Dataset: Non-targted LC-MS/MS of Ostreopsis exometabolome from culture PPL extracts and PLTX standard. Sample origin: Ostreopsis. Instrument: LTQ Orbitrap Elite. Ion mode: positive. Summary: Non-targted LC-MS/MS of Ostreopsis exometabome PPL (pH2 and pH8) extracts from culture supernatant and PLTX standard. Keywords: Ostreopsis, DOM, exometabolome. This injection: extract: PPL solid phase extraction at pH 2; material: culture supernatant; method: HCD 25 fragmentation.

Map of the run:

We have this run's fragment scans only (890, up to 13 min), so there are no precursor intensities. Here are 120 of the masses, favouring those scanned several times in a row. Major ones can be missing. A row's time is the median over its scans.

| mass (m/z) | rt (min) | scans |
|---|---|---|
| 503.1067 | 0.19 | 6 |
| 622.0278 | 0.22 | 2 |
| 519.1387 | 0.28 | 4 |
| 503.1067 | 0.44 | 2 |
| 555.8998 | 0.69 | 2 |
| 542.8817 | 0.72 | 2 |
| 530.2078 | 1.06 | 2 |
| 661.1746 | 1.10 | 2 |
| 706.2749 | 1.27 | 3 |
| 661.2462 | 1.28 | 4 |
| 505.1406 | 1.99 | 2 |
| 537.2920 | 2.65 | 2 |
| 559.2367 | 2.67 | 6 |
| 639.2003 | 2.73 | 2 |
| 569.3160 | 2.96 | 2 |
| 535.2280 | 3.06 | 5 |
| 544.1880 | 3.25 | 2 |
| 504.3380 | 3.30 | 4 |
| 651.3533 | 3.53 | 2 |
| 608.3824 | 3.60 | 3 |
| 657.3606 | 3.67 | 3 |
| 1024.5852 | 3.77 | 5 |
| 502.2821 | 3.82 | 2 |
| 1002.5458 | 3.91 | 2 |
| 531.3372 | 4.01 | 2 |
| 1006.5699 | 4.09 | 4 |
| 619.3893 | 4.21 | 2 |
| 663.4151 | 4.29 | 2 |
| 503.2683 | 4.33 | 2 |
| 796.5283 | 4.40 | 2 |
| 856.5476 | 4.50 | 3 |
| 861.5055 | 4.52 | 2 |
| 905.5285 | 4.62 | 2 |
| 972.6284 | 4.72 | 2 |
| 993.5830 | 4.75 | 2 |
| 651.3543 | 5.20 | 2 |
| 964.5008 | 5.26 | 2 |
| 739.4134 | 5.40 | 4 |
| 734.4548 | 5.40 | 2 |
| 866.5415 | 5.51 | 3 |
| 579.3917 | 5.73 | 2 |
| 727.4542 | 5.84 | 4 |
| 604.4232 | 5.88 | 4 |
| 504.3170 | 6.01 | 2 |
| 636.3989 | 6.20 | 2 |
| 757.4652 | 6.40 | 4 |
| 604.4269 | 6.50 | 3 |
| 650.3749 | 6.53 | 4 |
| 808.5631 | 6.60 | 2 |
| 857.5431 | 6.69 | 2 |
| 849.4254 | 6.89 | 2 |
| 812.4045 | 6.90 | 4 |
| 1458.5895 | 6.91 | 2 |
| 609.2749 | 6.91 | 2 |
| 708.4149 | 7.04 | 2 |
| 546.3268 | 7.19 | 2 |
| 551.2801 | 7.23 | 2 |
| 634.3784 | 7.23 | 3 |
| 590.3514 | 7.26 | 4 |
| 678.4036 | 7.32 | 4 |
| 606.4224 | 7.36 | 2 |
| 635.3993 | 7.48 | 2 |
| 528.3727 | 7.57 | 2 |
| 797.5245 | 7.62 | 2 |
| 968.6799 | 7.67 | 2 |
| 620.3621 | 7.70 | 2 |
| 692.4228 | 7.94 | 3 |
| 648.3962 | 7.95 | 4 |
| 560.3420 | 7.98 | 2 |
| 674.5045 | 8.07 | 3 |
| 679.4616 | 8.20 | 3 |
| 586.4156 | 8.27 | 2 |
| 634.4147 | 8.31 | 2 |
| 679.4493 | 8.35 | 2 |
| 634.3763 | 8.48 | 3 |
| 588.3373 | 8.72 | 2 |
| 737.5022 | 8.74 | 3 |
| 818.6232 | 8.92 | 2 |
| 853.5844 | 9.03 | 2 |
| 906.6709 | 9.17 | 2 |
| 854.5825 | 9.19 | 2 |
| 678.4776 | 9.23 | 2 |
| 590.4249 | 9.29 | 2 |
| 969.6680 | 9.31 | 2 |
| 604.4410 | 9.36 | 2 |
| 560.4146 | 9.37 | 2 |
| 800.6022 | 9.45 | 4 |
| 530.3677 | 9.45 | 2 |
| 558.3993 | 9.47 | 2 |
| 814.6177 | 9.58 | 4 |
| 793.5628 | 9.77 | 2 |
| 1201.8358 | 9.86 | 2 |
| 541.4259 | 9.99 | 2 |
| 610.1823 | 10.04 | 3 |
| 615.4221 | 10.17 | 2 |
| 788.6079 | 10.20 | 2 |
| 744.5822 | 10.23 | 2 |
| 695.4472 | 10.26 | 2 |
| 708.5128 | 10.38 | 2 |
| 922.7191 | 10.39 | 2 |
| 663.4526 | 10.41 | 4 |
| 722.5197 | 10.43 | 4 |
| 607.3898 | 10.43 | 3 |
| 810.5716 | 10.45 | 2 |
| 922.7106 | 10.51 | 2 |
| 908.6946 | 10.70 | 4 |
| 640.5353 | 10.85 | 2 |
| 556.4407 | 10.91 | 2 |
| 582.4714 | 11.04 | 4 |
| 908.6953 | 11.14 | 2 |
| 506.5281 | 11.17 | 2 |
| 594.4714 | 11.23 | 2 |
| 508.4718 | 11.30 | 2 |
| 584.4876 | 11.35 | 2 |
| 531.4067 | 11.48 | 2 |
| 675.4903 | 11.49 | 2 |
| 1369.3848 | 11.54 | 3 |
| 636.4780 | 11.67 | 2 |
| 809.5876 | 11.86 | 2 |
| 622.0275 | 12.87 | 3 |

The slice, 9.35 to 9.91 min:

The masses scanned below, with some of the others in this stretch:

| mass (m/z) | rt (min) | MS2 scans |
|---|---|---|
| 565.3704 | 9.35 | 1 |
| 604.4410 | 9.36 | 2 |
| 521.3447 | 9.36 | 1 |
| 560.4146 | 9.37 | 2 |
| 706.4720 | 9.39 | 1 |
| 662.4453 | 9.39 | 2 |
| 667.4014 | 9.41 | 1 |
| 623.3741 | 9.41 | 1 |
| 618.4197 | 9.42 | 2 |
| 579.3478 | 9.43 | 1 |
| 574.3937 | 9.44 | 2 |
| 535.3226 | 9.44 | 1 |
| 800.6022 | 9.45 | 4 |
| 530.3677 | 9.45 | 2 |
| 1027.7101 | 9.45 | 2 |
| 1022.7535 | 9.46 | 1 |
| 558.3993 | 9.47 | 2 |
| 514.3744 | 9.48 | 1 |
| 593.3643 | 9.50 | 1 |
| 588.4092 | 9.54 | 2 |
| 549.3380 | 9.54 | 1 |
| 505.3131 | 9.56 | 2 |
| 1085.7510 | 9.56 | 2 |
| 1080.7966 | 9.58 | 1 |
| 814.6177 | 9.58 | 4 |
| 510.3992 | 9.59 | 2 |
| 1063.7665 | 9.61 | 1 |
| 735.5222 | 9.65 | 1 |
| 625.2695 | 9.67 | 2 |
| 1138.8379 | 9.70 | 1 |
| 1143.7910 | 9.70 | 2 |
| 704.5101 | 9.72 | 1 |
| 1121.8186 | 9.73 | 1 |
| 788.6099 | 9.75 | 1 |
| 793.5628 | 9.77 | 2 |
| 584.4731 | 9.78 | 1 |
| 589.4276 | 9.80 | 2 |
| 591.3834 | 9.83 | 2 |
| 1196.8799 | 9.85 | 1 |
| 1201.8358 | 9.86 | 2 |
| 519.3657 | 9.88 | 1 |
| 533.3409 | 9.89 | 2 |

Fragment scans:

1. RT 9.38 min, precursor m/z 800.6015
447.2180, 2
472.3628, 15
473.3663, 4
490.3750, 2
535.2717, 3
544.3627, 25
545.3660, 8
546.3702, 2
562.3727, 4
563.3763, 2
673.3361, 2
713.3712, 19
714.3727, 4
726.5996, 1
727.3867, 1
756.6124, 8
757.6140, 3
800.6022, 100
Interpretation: Best ion formula, uncertain: C48H82NO8+.
Peaks:
- 472.3628 C26H50NO6+
- 490.3750 C26H52NO7+
- 544.3627 C32H50NO6+
- 562.3727 C32H52NO7+
- 726.5996 C46H80NO5+ (C2H2O3 lost)
- 756.6124 C47H82NO6+ (CO2 lost)
- 800.6022 precursor

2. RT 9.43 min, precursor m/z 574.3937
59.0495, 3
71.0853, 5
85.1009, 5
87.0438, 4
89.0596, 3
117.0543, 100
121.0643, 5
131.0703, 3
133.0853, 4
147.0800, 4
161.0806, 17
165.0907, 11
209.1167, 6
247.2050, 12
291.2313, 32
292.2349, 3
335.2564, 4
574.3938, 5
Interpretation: [M+NH4]+ of C30H52O9; a weak lead is CCCCCCCCCc1ccc(OCCOCCOCCOCCOCCOCCOCC(=O)OC)cc1 or something close to it.
Possible structures for C30H52O9 [M+NH4]+ (probability):
- 41% CCCCCCCCCc1ccc(OCCOCCOCCOCCOCCOCCOCC(=O)OC)cc1
- 19% CCCCCCCCCc1ccc(OCCOCCOCCOCCOCCOCCOCCC(=O)O)cc1
- 40% not listed
Peaks:
- 71.0853 C5H11+
- 85.1009 C6H13+
- 87.0438 C4H7O2+
- 117.0543 C5H9O3+
- 121.0643 C8H9O+
- 161.0806 C7H13O4+
- 165.0907 C10H13O2+
- 209.1167 C12H17O3+
- 247.2050 C17H27O+
- 291.2313 C19H31O2+
- 335.2564 C21H35O3+
- 574.3938 precursor

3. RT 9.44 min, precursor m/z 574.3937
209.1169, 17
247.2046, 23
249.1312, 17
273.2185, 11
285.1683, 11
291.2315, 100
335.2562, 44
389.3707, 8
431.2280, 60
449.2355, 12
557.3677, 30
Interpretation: [M+NH4]+ of C30H52O9, probably CCCCCCCCCc1ccc(OCCOCCOCCOCCOCCOCCOCCC(=O)O)cc1.
Possible structures for C30H52O9 [M+NH4]+ (probability):
- 71% CCCCCCCCCc1ccc(OCCOCCOCCOCCOCCOCCOCCC(=O)O)cc1
- 29% not listed
Peaks:
- 209.1169 C12H17O3+
- 247.2046 C17H27O+
- 285.1683 C15H25O5+
- 291.2315 C19H31O2+
- 335.2562 C21H35O3+
- 431.2280 C21H35O9+
- 557.3677 C30H53O9+ (NH3 lost)

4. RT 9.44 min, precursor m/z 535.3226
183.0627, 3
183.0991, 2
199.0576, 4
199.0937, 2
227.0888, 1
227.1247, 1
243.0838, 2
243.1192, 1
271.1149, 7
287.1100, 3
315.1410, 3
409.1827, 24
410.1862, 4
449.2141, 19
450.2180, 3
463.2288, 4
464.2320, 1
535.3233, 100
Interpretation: Likely formula C28H48O8 ([M+Na]+, ion C28H48NaO8+). Class: Benzene and substituted derivatives.
Peaks:
- 183.0627 C7H12NaO4+
- 183.0991 C8H16NaO3+
- 199.0576 C7H12NaO5+
- 199.0937 C8H16NaO4+
- 227.0888 C9H16NaO5+
- 243.0838 C9H16NaO6+
- 243.1192 C10H20NaO5+
- 271.1149 C11H20NaO6+
- 287.1100 C11H20NaO7+
- 315.1410 C13H24NaO7+
- 409.1827 C19H30NaO8+
- 449.2141 C22H34NaO8+ (C6H14 lost)
- 463.2288 C23H36NaO8+ (C5H12 lost)
- 535.3233 precursor

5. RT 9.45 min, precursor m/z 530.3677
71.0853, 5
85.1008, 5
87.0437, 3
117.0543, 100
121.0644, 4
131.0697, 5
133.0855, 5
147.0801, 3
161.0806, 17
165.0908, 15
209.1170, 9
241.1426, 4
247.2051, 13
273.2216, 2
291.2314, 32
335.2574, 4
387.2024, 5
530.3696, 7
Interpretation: Comes out with scan 4, and together they fit one molecule, C28H48O8, as [M+Na]+ there and [M+NH4]+ here. [M+NH4]+ of C28H48O8; a weak lead is CCCCCCCCCc1ccc(OCCOCCOCCOCCOCCOCC(=O)OC)cc1 or something close to it.
Possible structures for C28H48O8 [M+NH4]+ (probability):
- 27% CCCCCCCCCc1ccc(OCCOCCOCCOCCOCCOCC(=O)OC)cc1
- 9% CCCCCCC(C)(C)c1ccc(OCCOCCOCCOCCOCCOCC(=O)OC)cc1 (in silico)
- 64% not listed
Peaks:
- 71.0853 C5H11+
- 85.1008 C6H13+
- 117.0543 C5H9O3+
- 121.0644 C8H9O+
- 131.0697 C6H11O3+
- 161.0806 C7H13O4+
- 165.0908 C10H13O2+
- 209.1170 C12H17O3+
- 241.1426 C13H21O4+
- 247.2051 C17H27O+
- 291.2314 C19H31O2+
- 387.2024 C19H31O8+
- 530.3696 precursor

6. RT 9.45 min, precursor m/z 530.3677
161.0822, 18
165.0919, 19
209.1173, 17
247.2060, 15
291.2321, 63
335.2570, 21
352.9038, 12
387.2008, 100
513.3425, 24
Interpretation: Elutes with scan 4, and together they fit one molecule, C28H48O8, as [M+Na]+ there and [M+NH4]+ here. [M+NH4]+ of C28H48O8; a weak lead is CCCCCCCCCc1ccc(OCCOCCOCCOCCOCCOCC(=O)OC)cc1 or something close to it. This scan alone may not settle the call.
Possible structures for C28H48O8 [M+NH4]+ (probability):
- 25% CCCCCCCCCc1ccc(OCCOCCOCCOCCOCCOCC(=O)OC)cc1
- 8% CCCCCCC(C)(C)c1ccc(OCCOCCOCCOCCOCCOCC(=O)OC)cc1 (in silico)
- 67% not listed
Peaks:
- 209.1173 C12H17O3+
- 247.2060 C17H27O+
- 291.2321 C19H31O2+
- 335.2570 C21H35O3+
- 387.2008 C19H31O8+
- 513.3425 C28H49O8+ (NH3 lost)

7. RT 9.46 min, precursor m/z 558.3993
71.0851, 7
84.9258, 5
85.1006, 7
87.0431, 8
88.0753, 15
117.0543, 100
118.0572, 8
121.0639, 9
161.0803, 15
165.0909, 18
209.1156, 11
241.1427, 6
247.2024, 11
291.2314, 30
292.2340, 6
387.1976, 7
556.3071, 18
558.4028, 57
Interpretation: Small ions: 117.0543 C5H9O3+, 88.0753 C4H10NO+, 87.0431 C4H7O2+, 85.1006 C6H13+, 71.0851 C5H11+.

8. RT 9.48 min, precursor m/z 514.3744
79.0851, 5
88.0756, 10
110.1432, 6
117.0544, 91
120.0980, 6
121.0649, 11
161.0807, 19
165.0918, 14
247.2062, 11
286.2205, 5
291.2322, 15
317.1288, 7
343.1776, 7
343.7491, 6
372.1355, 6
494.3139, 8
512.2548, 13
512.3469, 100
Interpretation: Small ions: 121.0649 C8H9O+, 117.0544 C5H9O3+, 88.0756 C4H10NO+.

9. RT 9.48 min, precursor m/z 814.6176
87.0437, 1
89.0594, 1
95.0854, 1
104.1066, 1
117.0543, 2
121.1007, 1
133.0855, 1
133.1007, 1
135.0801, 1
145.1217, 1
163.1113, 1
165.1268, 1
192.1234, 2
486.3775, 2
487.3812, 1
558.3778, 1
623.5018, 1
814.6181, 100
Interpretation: Small ions: 121.1007 C9H13+, 117.0543 C5H9O3+, 104.1066 C5H14NO+, 95.0854 C7H11+, 89.0594 C4H9O2+, 87.0437 C4H7O2+. Often a marker: 104.1066 (choline), 89.0594 (polyethylene glycol unit); isomers are possible.

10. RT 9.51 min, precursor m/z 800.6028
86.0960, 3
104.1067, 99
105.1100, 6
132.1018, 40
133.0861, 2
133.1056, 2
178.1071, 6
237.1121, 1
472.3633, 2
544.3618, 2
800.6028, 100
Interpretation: Best ion formula, uncertain: C48H82NO8+.
Peaks:
- 104.1067 C5H14NO+
- 132.1018 C6H14NO2+
- 178.1071 C7H16NO4+
- 800.6028 precursor

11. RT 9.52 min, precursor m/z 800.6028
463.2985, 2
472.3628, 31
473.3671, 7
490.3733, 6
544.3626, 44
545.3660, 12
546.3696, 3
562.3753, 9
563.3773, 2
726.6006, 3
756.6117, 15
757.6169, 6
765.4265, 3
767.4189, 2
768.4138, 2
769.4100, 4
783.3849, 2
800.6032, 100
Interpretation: Best ion formula, uncertain: C48H82NO8+.
Peaks:
- 472.3628 C26H50NO6+
- 490.3733 C26H52NO7+
- 544.3626 C32H50NO6+
- 562.3753 C32H52NO7+
- 726.6006 C46H80NO5+ (C2H2O3 lost)
- 756.6117 C47H82NO6+ (CO2 lost)
- 800.6032 precursor

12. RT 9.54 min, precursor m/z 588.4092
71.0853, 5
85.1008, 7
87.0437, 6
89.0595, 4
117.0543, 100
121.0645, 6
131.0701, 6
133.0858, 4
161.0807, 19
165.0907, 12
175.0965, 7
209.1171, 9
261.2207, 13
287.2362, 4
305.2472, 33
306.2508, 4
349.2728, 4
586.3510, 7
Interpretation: Likely formula C31H54O9 ([M+NH4]+, ion C31H58NO9+).
Peaks:
- 71.0853 C5H11+
- 85.1008 C6H13+
- 87.0437 C4H7O2+
- 117.0543 C5H9O3+
- 121.0645 C8H9O+
- 131.0701 C6H11O3+
- 161.0807 C7H13O4+
- 165.0907 C10H13O2+
- 175.0965 C8H15O4+
- 209.1171 C12H17O3+
- 261.2207 C18H29O+
- 305.2472 C20H33O2+
- 349.2728 C22H37O3+

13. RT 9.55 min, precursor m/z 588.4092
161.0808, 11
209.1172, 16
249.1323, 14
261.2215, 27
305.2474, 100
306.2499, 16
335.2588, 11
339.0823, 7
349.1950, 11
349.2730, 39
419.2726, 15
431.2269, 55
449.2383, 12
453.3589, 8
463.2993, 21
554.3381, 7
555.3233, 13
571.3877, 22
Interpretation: Likely formula C31H54O9 ([M+NH4]+, ion C31H58NO9+). This scan alone may not settle the call.
Peaks:
- 161.0808 C7H13O4+
- 209.1172 C12H17O3+
- 249.1323 C11H21O6+
- 261.2215 C18H29O+
- 305.2474 C20H33O2+
- 335.2588 C21H35O3+
- 349.2730 C22H37O3+
- 431.2269 C21H35O9+

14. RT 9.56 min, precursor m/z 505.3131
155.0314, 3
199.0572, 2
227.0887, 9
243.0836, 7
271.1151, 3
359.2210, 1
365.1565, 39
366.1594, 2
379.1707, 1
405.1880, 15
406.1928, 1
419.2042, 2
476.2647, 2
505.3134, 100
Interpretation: Formula candidates: C27H46NaO7+ 0.49.

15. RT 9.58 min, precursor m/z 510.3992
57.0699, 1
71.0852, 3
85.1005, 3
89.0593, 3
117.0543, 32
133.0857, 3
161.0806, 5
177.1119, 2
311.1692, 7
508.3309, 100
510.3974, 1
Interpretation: Best ion formula, uncertain: C26H56NO8+. This ion alone may not settle the call. Much of the strong signal is not assigned to this ion.

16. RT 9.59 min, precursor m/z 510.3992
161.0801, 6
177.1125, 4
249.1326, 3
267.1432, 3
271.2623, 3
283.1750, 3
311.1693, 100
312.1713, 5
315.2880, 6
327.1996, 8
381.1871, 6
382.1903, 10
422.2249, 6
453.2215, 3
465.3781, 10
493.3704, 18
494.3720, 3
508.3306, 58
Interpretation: Best ion formula, uncertain: C26H56NO8+. This ion alone may not settle the call.
Peaks:
- 161.0801 C7H13O4+
- 311.1693 C13H27O8+
- 315.2880 C19H39O3+
- 327.1996 C14H31O8+
- 465.3781 C25H53O7+ (CH3NO lost)
- 493.3704 C26H53O8+ (NH3 lost)

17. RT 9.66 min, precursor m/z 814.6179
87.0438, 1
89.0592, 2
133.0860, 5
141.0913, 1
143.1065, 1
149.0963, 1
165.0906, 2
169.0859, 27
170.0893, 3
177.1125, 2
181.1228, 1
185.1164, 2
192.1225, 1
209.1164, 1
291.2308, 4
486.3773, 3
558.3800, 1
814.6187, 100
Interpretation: Small ions: 89.0592 C4H9O2+.

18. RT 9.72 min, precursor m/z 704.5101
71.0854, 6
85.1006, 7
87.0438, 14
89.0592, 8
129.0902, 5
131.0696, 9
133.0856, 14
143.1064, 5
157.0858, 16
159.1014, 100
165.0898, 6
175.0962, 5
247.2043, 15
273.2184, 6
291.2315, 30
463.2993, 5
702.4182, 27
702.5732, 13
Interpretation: Formula candidates: C33H76N3O8P2+ 0.15. Small ions: 159.1014 C8H15O3+, 157.0858 C8H13O3+, 143.1064 C8H15O2+, 89.0592 C4H9O2+, 87.0438 C4H7O2+, 85.1006 C6H13+, 71.0854 C5H11+.

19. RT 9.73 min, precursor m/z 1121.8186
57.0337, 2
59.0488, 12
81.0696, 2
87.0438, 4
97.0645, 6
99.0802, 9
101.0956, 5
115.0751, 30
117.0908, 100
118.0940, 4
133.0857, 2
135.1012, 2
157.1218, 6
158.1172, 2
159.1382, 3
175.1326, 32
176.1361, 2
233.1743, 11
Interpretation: Small ions: 117.0908 C6H13O2+, 115.0751 C6H11O2+, 59.0488 C3H7O+.

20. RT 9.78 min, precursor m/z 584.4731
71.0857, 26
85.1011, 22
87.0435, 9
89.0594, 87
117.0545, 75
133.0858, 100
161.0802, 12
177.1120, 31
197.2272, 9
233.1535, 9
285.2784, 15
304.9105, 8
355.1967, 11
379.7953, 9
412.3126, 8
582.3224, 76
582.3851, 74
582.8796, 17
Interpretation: Likely formula C30H62O9 ([M+NH4]+, ion C30H66NO9+).
Possible structures for C30H62O9 [M+NH4]+ (probability):
- 45% CCCCCCCCCCCCCCOCCOCCOCCOCCOCCOCCOCCOCCO
- 55% not listed
Peaks:
- 71.0857 C5H11+
- 85.1011 C6H13+
- 87.0435 C4H7O2+
- 89.0594 C4H9O2+
- 117.0545 C5H9O3+
- 161.0802 C7H13O4+
- 177.1120 C8H17O4+
- 233.1535 C15H21O2+
- 285.2784 C18H37O2+

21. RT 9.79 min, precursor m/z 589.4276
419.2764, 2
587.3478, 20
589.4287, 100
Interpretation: Comes out with scan 20, and together they fit one molecule, C30H62O9, as [M+NH4]+ there and [M+Na]+ here. That would make the ion C30H62NaO9+.

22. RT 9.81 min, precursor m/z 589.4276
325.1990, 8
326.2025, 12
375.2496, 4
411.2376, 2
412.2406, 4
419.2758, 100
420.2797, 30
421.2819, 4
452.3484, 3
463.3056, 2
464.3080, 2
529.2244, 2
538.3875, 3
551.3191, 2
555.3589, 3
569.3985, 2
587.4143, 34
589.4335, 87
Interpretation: Comes out with scan 20, and the two masses fit one molecule, C30H62O9, as [M+NH4]+ there and [M+Na]+ here. From this scan alone: No annotation.

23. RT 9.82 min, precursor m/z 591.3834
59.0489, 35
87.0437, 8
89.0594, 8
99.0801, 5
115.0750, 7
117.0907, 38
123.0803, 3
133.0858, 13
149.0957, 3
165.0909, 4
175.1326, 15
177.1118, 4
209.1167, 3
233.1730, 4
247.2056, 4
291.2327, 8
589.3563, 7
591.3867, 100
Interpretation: Formula candidates: C29H55N2O10+ 0.16. Small ions: 123.0803 C8H11O+, 117.0907 C6H13O2+, 89.0594 C4H9O2+, 87.0437 C4H7O2+, 59.0489 C3H7O+. Often a marker: 89.0594 (polyethylene glycol unit); isomers are possible.

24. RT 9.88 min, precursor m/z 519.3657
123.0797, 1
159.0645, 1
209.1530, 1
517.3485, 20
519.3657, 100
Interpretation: Best ion formula, uncertain: C29H52NaO6+.

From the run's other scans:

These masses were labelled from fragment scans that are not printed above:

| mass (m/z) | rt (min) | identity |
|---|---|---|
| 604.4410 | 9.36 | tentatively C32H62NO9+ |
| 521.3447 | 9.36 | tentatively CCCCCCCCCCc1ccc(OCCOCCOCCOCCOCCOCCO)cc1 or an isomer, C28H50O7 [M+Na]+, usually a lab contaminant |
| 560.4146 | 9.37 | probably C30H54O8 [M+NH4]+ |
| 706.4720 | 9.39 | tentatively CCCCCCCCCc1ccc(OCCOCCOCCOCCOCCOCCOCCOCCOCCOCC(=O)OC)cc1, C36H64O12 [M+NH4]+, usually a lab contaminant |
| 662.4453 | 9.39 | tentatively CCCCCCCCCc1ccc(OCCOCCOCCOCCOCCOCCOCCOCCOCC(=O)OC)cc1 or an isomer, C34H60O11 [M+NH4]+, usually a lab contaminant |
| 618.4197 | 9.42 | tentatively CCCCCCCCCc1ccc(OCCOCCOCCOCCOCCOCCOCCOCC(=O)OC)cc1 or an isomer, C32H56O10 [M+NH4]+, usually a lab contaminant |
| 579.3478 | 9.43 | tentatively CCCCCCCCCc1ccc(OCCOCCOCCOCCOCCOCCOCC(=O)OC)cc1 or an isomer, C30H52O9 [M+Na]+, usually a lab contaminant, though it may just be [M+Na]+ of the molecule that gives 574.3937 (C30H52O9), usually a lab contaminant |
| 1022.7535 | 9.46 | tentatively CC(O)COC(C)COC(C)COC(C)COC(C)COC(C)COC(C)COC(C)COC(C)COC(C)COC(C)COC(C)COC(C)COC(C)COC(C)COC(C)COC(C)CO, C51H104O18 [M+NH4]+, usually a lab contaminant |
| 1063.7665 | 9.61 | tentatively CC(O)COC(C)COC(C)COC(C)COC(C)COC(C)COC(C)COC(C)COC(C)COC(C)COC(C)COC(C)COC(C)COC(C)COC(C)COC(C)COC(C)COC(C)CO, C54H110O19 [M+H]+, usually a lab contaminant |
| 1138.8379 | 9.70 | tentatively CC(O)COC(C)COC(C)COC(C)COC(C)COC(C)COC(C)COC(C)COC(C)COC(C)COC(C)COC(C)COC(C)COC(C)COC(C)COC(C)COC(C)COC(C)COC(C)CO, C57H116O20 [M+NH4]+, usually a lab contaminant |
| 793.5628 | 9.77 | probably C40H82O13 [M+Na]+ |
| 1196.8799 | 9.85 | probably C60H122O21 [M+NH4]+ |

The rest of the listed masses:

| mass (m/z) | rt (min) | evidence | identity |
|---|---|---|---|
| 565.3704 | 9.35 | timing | probably [M+Na]+ of the molecule that gives 560.4146 (C30H54O8) |
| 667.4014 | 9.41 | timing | probably [M+Na]+ of the molecule that gives 662.4453 (C34H60O11), usually a lab contaminant |
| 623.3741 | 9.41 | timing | probably [M+Na]+ of the molecule that gives 618.4197 (C32H56O10), usually a lab contaminant |
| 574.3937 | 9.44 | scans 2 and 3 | likely CCCCCCCCCc1ccc(OCCOCCOCCOCCOCCOCCOCCC(=O)O)cc1, C30H52O9 [M+NH4]+, usually a lab contaminant |
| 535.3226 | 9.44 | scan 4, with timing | probably [M+Na]+ of the molecule that gives 530.3677 (tentatively CCCCCCCCCc1ccc(OCCOCCOCCOCCOCCOCC(=O)OC)cc1 or an isomer), usually a lab contaminant |
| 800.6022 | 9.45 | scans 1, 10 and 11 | tentatively C48H82NO8+ |
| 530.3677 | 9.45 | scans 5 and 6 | tentatively CCCCCCCCCc1ccc(OCCOCCOCCOCCOCCOCC(=O)OC)cc1 or an isomer, C28H48O8 [M+NH4]+, usually a lab contaminant |
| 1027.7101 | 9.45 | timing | probably [M+Na]+ of the molecule that gives 1022.7535 (C51H104O18), usually a lab contaminant |
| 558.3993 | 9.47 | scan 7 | unknown |
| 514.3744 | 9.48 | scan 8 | unknown |
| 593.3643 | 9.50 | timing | probably [M+Na]+ of the molecule that gives 588.4092 (C31H54O9) |
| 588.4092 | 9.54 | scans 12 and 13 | probably C31H54O9 [M+NH4]+ |
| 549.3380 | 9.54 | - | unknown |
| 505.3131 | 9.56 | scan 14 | unknown |
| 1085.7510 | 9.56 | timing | probably [M+Na]+ of the molecule that gives 1063.7665 (C54H110O19), usually a lab contaminant |
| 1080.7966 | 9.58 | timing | probably [M+NH4]+ of the molecule that gives 1063.7665 (C54H110O19), usually a lab contaminant |
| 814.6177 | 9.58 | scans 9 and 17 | unknown |
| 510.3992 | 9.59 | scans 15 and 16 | tentatively C26H56NO8+ (the spectrum may be mixed) |
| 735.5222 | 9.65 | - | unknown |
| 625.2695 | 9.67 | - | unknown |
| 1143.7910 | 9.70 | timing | probably [M+Na]+ of the molecule that gives 1138.8379 (C57H116O20), usually a lab contaminant |
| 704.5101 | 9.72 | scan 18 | unknown |
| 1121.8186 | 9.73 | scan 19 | unknown |
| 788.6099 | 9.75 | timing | probably [M+NH4]+ of the molecule that gives 793.5628 (C40H82O13) |
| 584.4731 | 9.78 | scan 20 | probably C30H62O9 [M+NH4]+ |
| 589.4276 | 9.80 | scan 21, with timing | probably [M+Na]+ of the molecule that gives 584.4731 (C30H62O9) |
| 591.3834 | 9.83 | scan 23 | unknown |
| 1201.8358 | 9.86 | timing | probably [M+Na]+ of the molecule that gives 1196.8799 (C60H122O21) |
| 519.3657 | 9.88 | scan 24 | tentatively C29H52NaO6+ |
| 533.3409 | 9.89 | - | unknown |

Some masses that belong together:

- At 9.37 min, 2 masses probably come from one molecule, C30H54O8: 560.4146 [M+NH4]+ and 565.3704 [M+Na]+.
- At 9.39 min, 2 masses probably come from one molecule, tentatively CCCCCCCCCc1ccc(OCCOCCOCCOCCOCCOCCOCCOCCOCC(=O)OC)cc1 or an isomer (C34H60O11), usually a lab contaminant: 662.4453 [M+NH4]+ and 667.4014 [M+Na]+.
- At 9.42 min, 2 masses probably come from one molecule, tentatively CCCCCCCCCc1ccc(OCCOCCOCCOCCOCCOCCOCCOCC(=O)OC)cc1 or an isomer (C32H56O10), usually a lab contaminant: 618.4197 [M+NH4]+ and 623.3741 [M+Na]+.
- At 9.45 min, 2 masses probably come from one molecule, tentatively CCCCCCCCCc1ccc(OCCOCCOCCOCCOCCOCC(=O)OC)cc1 or an isomer (C28H48O8), usually a lab contaminant: 530.3677 [M+NH4]+ and 535.3226 [M+Na]+.
- At 9.46 min, 2 masses probably come from one molecule, tentatively CC(O)COC(C)COC(C)COC(C)COC(C)COC(C)COC(C)COC(C)COC(C)COC(C)COC(C)COC(C)COC(C)COC(C)COC(C)COC(C)COC(C)CO (C51H104O18), usually a lab contaminant: 1022.7535 [M+NH4]+ and 1027.7101 [M+Na]+.
- At 9.54 min, 2 masses probably come from one molecule, C31H54O9: 588.4092 [M+NH4]+ and 593.3643 [M+Na]+.
- At 9.61 min, 3 masses probably come from one molecule, tentatively CC(O)COC(C)COC(C)COC(C)COC(C)COC(C)COC(C)COC(C)COC(C)COC(C)COC(C)COC(C)COC(C)COC(C)COC(C)COC(C)COC(C)COC(C)CO (C54H110O19), usually a lab contaminant: 1063.7665 [M+H]+, 1085.7510 [M+Na]+ and 1080.7966 [M+NH4]+.
- At 9.70 min, 2 masses probably come from one molecule, tentatively CC(O)COC(C)COC(C)COC(C)COC(C)COC(C)COC(C)COC(C)COC(C)COC(C)COC(C)COC(C)COC(C)COC(C)COC(C)COC(C)COC(C)COC(C)COC(C)CO (C57H116O20), usually a lab contaminant: 1138.8379 [M+NH4]+ and 1143.7910 [M+Na]+.
- At 9.77 min, 2 masses probably come from one molecule, C40H82O13: 793.5628 [M+Na]+ and 788.6099 [M+NH4]+.
- At 9.78 min, 2 masses probably come from one molecule, C30H62O9: 584.4731 [M+NH4]+ and 589.4276 [M+Na]+.
- At 9.85 min, 2 masses probably come from one molecule, C60H122O21: 1196.8799 [M+NH4]+ and 1201.8358 [M+Na]+.